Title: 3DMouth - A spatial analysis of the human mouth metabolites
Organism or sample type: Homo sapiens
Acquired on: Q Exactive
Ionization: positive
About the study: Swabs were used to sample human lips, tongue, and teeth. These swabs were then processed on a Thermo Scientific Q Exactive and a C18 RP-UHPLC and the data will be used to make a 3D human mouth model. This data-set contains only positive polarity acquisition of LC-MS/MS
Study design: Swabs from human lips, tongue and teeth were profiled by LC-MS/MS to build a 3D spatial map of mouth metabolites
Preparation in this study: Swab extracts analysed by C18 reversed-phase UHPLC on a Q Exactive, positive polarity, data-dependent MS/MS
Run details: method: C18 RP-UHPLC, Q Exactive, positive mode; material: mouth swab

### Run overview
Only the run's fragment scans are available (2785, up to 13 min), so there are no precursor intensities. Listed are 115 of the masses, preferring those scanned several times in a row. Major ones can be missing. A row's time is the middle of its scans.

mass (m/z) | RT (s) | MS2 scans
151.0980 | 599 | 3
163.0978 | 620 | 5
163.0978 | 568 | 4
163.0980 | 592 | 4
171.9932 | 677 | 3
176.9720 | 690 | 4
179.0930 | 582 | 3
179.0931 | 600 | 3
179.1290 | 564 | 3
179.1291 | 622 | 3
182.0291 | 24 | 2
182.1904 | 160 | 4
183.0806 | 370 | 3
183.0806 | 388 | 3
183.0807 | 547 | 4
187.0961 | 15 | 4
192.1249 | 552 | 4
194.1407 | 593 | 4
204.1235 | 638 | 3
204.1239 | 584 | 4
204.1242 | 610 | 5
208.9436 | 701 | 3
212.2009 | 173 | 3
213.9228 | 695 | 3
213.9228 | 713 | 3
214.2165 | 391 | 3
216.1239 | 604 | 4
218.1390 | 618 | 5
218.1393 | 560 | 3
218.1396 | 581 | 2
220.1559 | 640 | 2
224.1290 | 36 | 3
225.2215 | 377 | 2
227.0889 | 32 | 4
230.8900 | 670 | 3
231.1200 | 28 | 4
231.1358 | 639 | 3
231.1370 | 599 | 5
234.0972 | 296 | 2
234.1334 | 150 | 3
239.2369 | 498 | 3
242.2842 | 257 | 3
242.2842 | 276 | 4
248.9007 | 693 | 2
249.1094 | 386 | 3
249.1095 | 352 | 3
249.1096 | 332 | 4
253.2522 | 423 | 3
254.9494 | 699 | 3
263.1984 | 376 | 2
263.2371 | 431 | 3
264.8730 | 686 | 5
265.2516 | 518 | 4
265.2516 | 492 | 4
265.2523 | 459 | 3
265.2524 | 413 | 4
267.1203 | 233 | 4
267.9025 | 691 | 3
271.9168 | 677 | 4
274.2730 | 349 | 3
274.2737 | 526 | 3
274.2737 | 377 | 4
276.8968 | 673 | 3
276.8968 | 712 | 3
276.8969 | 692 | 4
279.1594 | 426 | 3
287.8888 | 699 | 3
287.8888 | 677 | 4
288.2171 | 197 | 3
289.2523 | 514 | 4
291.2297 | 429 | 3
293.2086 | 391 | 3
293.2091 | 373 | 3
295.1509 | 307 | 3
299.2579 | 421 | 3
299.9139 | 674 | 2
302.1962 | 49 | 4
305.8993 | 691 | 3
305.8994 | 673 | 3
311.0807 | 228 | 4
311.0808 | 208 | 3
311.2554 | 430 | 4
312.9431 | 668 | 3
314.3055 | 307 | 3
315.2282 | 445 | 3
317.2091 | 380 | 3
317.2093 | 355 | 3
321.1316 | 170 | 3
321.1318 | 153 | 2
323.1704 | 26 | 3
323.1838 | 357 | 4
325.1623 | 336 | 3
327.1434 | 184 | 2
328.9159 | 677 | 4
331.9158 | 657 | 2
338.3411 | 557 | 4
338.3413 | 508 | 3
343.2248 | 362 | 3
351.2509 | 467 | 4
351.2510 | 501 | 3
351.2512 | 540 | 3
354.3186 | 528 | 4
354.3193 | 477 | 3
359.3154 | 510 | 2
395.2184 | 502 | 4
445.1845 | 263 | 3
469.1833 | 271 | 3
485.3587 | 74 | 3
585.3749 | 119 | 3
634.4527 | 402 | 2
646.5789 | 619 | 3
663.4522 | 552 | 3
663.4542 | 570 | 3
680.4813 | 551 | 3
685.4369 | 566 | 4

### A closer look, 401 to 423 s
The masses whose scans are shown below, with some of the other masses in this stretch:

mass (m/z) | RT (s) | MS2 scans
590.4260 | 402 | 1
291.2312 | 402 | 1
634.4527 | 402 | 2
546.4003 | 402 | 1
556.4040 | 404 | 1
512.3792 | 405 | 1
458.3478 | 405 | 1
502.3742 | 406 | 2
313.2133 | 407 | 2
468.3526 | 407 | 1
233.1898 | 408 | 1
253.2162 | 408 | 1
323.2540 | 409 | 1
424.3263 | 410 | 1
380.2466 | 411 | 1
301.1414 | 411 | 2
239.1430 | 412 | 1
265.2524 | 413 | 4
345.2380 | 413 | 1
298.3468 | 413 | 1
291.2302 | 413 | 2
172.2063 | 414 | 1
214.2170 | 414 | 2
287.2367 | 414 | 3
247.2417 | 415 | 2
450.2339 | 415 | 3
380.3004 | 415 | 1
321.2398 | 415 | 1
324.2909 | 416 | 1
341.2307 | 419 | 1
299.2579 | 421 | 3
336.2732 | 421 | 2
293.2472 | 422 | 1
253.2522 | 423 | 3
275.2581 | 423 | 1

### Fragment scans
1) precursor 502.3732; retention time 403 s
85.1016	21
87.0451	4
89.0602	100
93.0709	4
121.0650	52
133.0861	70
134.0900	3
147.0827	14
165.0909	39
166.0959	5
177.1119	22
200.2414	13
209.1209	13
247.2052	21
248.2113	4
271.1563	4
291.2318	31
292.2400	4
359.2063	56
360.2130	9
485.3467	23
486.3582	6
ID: C27H52NO7+; most likely C27H48O7 as [M+NH4]+. No structure assigned.
Peak formulas, by exact mass: 85.1016 C6H13+; 87.0451 C4H7O2+; 121.0650 C8H9O+; 165.0909 C10H13O2+; 209.1209 C15H15N+•; 247.2052 C17H27O+; 359.2063 C18H31O7+; 485.3467 C27H49O7+
Possible structures for C27H48O7 [M+NH4]+ (probability): CCCCCCC(C)(C)c1ccc(OCCOCCOCCOCCOCCOCCO)cc1: 21%; CCCCCCCCCc1ccc(OCCOCCOCCOCCOCCOCCO)cc1: 14%; not listed: 65%

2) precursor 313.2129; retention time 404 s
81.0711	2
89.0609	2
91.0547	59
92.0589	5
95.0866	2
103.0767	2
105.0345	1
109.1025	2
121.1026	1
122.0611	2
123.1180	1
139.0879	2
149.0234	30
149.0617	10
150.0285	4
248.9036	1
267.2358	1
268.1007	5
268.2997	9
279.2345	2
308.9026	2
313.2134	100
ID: Best ion formula, uncertain: C19H30NaO2+. This ion alone may not settle the call.
Peak formulas, by exact mass: 91.0547 C7H7+; 313.2134 C19H30NaO2+ precursor

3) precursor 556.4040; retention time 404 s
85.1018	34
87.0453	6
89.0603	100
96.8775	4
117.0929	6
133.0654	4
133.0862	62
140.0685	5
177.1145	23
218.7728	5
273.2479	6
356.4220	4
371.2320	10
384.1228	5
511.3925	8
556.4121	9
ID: Best ion formula, uncertain: C27H58NO10+. A better scan would help confirm this.
Peak formulas, by exact mass: 85.1018 C6H13+; 87.0453 C4H7O2+; 89.0603 C4H9O2+; 133.0862 C6H13O3+; 177.1145 C11H15NO+•; 371.2320 C16H35O9+; 556.4121 C27H58NO10+ precursor

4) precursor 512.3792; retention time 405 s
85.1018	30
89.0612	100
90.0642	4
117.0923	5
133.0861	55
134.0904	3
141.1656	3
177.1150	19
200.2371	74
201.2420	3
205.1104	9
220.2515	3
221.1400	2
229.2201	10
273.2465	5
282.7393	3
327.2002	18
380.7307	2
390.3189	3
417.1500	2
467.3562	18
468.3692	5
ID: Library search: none. No confident formula. Low-mass fragments fit 117.0923 C6H13O2+, 89.0612 C4H9O2+, 85.1018 C6H13+.

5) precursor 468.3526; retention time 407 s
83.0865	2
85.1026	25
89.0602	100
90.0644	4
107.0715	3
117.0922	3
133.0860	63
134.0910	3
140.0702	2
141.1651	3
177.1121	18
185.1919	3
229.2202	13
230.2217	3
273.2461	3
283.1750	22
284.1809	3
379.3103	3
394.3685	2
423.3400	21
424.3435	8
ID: Best ion formula, uncertain: C23H50NO8+. The call may need more than this one scan.
Peak formulas, by exact mass: 85.1026 C6H13+; 89.0602 C4H9O2+; 133.0860 C6H13O3+; 177.1121 C8H17O4+; 283.1750 C12H27O7+

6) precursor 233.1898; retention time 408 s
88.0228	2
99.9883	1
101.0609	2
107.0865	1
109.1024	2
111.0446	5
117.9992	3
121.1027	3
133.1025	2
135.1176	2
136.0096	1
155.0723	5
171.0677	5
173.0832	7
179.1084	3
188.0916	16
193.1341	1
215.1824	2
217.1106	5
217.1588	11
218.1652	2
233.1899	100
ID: Best ion formula, uncertain: C16H25O+. A better scan would help confirm this.

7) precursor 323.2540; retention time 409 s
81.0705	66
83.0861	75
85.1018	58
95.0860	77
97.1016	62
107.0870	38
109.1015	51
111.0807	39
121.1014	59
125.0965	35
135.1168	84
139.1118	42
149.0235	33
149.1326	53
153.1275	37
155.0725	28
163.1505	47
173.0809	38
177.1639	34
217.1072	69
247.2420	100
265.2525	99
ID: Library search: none. No confident formula. Low-mass fragments fit 149.1326 C11H17+, 121.1014 C9H13+, 109.1015 C8H13+, 107.0870 C8H11+, 97.1016 C7H13+, 95.0860 C7H11+, 85.1018 C6H13+, 83.0861 C6H11+, 81.0705 C6H9+.

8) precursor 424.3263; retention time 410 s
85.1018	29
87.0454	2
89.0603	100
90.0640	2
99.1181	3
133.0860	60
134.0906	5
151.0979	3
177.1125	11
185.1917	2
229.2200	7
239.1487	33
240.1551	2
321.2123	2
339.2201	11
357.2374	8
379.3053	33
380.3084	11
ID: Best ion formula, uncertain: C21H46NO7+.
Peak formulas, by exact mass: 85.1018 C6H13+; 89.0603 C4H9O2+; 133.0860 C6H13O3+; 177.1125 C8H17O4+; 239.1487 C10H23O6+; 379.3053 C20H43O6+
Possible structures for C21H42O7 [M+NH4]+ (probability): CCCCCCCCCCOCCOCCOCCOCCOCCOC=O (in silico): 13%; not listed: 87%

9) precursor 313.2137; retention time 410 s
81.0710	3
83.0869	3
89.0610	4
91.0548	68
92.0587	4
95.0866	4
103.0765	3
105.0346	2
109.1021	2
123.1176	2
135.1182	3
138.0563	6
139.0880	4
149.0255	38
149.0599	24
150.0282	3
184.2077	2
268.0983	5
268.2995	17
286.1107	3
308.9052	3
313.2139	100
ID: C19H30NaO2+; most likely C19H30O2 as [M+Na]+. No structure assigned. This ion alone may not settle the call.
Peak formulas, by exact mass: 83.0869 C6H11+; 91.0548 C7H7+; 95.0866 C7H11+; 103.0765 C5H11O2+; 135.1182 C10H15+; 149.0599 C9H9O2+; 313.2139 C19H30NaO2+ precursor

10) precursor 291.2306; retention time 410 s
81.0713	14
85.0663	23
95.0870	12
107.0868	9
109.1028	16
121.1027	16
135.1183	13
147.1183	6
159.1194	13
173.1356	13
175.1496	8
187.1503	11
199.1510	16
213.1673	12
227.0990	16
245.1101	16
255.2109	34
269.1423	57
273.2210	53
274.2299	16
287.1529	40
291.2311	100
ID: C19H31O2+; most likely C19H30O2 as [M+H]+. No structure assigned.
Peak formulas, by exact mass: 81.0713 C6H9+; 85.0663 C5H9O+; 95.0870 C7H11+; 107.0868 C8H11+; 109.1028 C8H13+; 121.1027 C9H13+; 135.1183 C10H15+; 147.1183 C11H15+; 175.1496 C13H19+; 187.1503 C14H19+; 255.2109 C19H27+; 273.2210 C19H29O+; 274.2299 C19H30O+•; 291.2311 C19H31O2+ precursor
Possible structures for C19H30O2 [M+H]+ (probability): androst-5-en-3beta,17beta-diol, CC12CCC(O)CC1=CCC1C2CCC2(C)C(O)CCC12: 12%; 3-Hydroxyandrostan-16-one, CC12CCC3C(CCC4CC(O)CCC43C)C1CC(=O)C2: 4%; not listed: 84%

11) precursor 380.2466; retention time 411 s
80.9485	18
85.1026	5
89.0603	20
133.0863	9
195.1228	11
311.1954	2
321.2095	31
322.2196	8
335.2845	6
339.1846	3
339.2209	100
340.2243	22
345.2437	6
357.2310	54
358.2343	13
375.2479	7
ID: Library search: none. No confident formula. Low-mass fragments fit 89.0603 C4H9O2+, 85.1026 C6H13+.

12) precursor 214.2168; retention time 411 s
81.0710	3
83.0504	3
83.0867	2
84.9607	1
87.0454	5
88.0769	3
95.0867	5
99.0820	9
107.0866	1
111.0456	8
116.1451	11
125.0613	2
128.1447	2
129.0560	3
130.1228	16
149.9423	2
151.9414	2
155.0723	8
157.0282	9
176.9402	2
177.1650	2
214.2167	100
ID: Best ion formula, uncertain: C13H28NO+. A better scan would help confirm this.
Peak formulas, by exact mass: 81.0710 C6H9+; 83.0504 C5H7O+; 83.0867 C6H11+; 88.0769 C4H10NO+; 95.0867 C7H11+; 99.0820 C6H11O+; 107.0866 C8H11+; 116.1451 C7H18N+; 128.1447 C8H18N+; 130.1228 C7H16NO+; 214.2167 C13H28NO+ precursor

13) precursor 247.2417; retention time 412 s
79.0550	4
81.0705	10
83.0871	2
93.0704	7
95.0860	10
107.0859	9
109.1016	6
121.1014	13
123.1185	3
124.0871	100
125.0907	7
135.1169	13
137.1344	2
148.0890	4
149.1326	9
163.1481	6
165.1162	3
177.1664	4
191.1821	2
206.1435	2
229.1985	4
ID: The ion is C18H31+. Some main peaks are unassigned, so the spectrum may be mixed.

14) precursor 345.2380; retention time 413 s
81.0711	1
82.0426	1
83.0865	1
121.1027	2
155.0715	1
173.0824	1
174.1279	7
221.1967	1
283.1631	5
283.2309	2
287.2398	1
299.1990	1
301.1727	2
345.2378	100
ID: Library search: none. No confident formula. Neutral losses: C2H6O to 299.1990. Low-mass fragments fit 155.0715 C8H11O3+, 121.1027 C9H13+, 83.0865 C6H11+, 81.0711 C6H9+.

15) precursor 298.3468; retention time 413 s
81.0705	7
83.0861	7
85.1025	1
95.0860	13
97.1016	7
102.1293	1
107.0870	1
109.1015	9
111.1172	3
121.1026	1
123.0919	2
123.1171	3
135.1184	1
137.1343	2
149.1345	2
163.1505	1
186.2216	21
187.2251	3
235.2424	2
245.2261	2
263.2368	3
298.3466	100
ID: The ion is C20H44N+. A better scan would help confirm this.

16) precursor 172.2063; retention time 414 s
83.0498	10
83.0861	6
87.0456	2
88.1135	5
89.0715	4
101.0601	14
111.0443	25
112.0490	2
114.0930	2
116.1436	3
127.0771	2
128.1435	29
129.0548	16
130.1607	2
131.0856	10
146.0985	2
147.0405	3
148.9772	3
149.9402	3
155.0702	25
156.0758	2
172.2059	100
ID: Best ion formula, uncertain: C11H26N+. The call may need more than this one scan.

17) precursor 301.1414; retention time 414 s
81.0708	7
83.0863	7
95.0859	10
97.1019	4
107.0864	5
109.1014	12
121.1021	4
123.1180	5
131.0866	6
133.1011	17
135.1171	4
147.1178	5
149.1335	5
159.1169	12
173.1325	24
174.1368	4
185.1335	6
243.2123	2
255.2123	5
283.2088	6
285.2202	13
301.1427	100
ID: C16H22NaO4+; most likely C16H22O4 as [M+Na]+. No structure assigned.
Peak formulas, by exact mass: 81.0708 C6H9+; 83.0863 C6H11+; 95.0859 C7H11+; 97.1019 C7H13+; 107.0864 C8H11+; 109.1014 C8H13+; 121.1021 C9H13+; 123.1180 C9H15+; 131.0866 C10H11+; 133.1011 C10H13+; 135.1171 C10H15+; 147.1178 C11H15+; 149.1335 C11H17+; 159.1169 C12H15+; 173.1325 C13H17+; 185.1335 C14H17+; 301.1427 C16H22NaO4+ precursor

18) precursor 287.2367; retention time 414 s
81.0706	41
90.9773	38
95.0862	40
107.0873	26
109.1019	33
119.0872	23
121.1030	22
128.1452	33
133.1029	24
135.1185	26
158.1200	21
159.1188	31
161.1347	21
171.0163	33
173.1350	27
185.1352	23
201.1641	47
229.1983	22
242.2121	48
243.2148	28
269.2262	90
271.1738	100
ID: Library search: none. No confident formula. Neutral losses: H2O to 269.2262. Low-mass fragments fit 135.1185 C10H15+, 133.1029 C10H13+, 119.0872 C9H11+, 109.1019 C8H13+, 95.0862 C7H11+, 81.0706 C6H9+.

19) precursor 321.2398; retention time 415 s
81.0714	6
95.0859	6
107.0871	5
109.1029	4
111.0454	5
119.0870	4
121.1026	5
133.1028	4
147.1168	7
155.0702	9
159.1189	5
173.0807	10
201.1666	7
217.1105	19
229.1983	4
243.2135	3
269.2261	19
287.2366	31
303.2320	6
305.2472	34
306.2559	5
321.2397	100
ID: Best ion formula, uncertain: C18H34NaO3+.

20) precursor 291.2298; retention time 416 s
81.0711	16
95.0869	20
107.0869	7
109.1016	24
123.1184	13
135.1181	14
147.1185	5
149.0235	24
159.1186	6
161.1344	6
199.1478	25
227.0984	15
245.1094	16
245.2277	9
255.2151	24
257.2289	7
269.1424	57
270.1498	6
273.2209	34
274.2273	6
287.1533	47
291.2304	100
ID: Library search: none. No confident formula. Neutral losses: H2O to 273.2209. Low-mass fragments fit 123.1184 C9H15+, 109.1016 C8H13+, 95.0869 C7H11+, 81.0711 C6H9+.

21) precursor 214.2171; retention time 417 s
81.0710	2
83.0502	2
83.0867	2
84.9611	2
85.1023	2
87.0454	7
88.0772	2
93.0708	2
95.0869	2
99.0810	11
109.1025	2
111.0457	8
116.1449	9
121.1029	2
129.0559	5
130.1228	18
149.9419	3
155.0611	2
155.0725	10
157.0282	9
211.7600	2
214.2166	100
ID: Best ion formula, uncertain: C13H28NO+. A better scan would help confirm this.
Peak formulas, by exact mass: 81.0710 C6H9+; 83.0502 C5H7O+; 83.0867 C6H11+; 85.1023 C6H13+; 88.0772 C4H10NO+; 93.0708 C7H9+; 95.0869 C7H11+; 99.0810 C6H11O+; 109.1025 C8H13+; 116.1449 C7H18N+; 130.1228 C7H16NO+; 214.2166 C13H28NO+ precursor

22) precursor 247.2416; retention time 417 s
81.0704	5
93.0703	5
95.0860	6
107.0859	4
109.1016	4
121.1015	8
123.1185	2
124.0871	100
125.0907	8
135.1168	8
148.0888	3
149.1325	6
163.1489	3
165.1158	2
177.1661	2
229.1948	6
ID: The ion is C18H31+. A better scan would help confirm this. Some main peaks are unassigned, so the spectrum may be mixed.

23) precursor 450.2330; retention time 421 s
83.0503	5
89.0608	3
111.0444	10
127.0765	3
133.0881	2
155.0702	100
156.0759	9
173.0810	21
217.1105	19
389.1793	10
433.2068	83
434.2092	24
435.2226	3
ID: Likely 1,4,7,14,17,20-hexaoxacyclohexacosane-8,13,21,26-tetrone, O=C1CCCCC(=O)OCCOCCOC(=O)CCCCC(=O)OCCOCCO1 (C20H32O10, [M+NH4]+). Class: Carboxylic acids and derivatives.
Peak formulas, by exact mass: 83.0503 C5H7O+; 111.0444 C6H7O2+; 155.0702 C8H11O3+; 173.0810 C8H13O4+; 217.1105 C13H15NO2+•; 433.2068 C20H33O10+
Possible structures for C20H32O10 [M+NH4]+ (probability): 1,4,7,14,17,20-hexaoxacyclohexacosane-8,13,21,26-tetrone, O=C1CCCCC(=O)OCCOCCOC(=O)CCCCC(=O)OCCOCCO1: 74%; not listed: 26%

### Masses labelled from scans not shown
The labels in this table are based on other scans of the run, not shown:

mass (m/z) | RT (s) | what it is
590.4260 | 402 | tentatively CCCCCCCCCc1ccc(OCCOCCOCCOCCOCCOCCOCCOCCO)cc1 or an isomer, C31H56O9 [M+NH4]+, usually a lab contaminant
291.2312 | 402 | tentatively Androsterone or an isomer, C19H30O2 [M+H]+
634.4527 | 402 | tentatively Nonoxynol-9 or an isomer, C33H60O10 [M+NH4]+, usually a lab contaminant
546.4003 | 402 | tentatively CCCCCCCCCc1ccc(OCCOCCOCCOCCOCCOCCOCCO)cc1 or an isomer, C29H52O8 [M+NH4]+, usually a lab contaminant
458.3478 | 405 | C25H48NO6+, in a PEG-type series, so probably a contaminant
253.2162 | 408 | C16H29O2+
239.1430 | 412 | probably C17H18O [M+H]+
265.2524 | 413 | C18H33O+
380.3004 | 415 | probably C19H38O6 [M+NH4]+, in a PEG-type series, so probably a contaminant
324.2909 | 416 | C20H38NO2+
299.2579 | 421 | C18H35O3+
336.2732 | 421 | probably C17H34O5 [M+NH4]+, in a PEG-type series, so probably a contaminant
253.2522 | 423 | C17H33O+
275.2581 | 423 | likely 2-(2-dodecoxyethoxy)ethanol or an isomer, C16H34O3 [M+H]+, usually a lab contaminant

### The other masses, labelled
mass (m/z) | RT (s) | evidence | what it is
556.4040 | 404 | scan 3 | tentatively C27H58NO10+, in a PEG-type series, so probably a contaminant
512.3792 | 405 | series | likely a PEG-type polymer or detergent, one of a series with steps of C2H4O
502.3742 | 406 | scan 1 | probably C27H48O7 [M+NH4]+, in a PEG-type series, so probably a contaminant
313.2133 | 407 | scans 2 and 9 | probably C19H30O2 [M+Na]+
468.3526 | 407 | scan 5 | tentatively C23H50NO8+, in a PEG-type series, so probably a contaminant
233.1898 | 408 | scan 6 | tentatively C16H25O+
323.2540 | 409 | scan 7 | no label
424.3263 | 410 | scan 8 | tentatively C21H46NO7+, in a PEG-type series, so probably a contaminant
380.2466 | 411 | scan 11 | no label
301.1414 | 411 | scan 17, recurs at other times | probably C16H22O4 [M+Na]+ (perhaps background, or a peak's tail)
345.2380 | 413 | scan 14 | no label
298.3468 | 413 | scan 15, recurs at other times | probably C20H44N+ (perhaps background, or a peak's tail)
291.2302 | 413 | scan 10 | probably C19H30O2 [M+H]+
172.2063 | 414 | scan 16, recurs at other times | tentatively C11H26N+ (perhaps background, or a peak's tail)
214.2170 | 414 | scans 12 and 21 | tentatively C13H28NO+
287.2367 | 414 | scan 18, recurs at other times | no label (perhaps background, or a peak's tail)
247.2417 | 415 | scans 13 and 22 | probably C18H31+ (the spectrum may be mixed)
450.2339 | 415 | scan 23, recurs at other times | likely 1,4,7,14,17,20-hexaoxacyclohexacosane-8,13,21,26-tetrone, C20H32O10 [M+NH4]+, usually a lab contaminant (perhaps background, or a peak's tail)
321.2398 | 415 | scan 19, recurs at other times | tentatively C18H34NaO3+ (perhaps background, or a peak's tail)
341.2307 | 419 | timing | probably [M+Na]+ of the molecule that gives 336.2732 (C17H34O5), in a PEG-type series, so probably a contaminant
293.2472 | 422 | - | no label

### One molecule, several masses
- At 421 s, 2 masses probably come from one molecule, C17H34O5, in a PEG-type series, so probably a contaminant: 336.2732 [M+NH4]+ and 341.2307 [M+Na]+.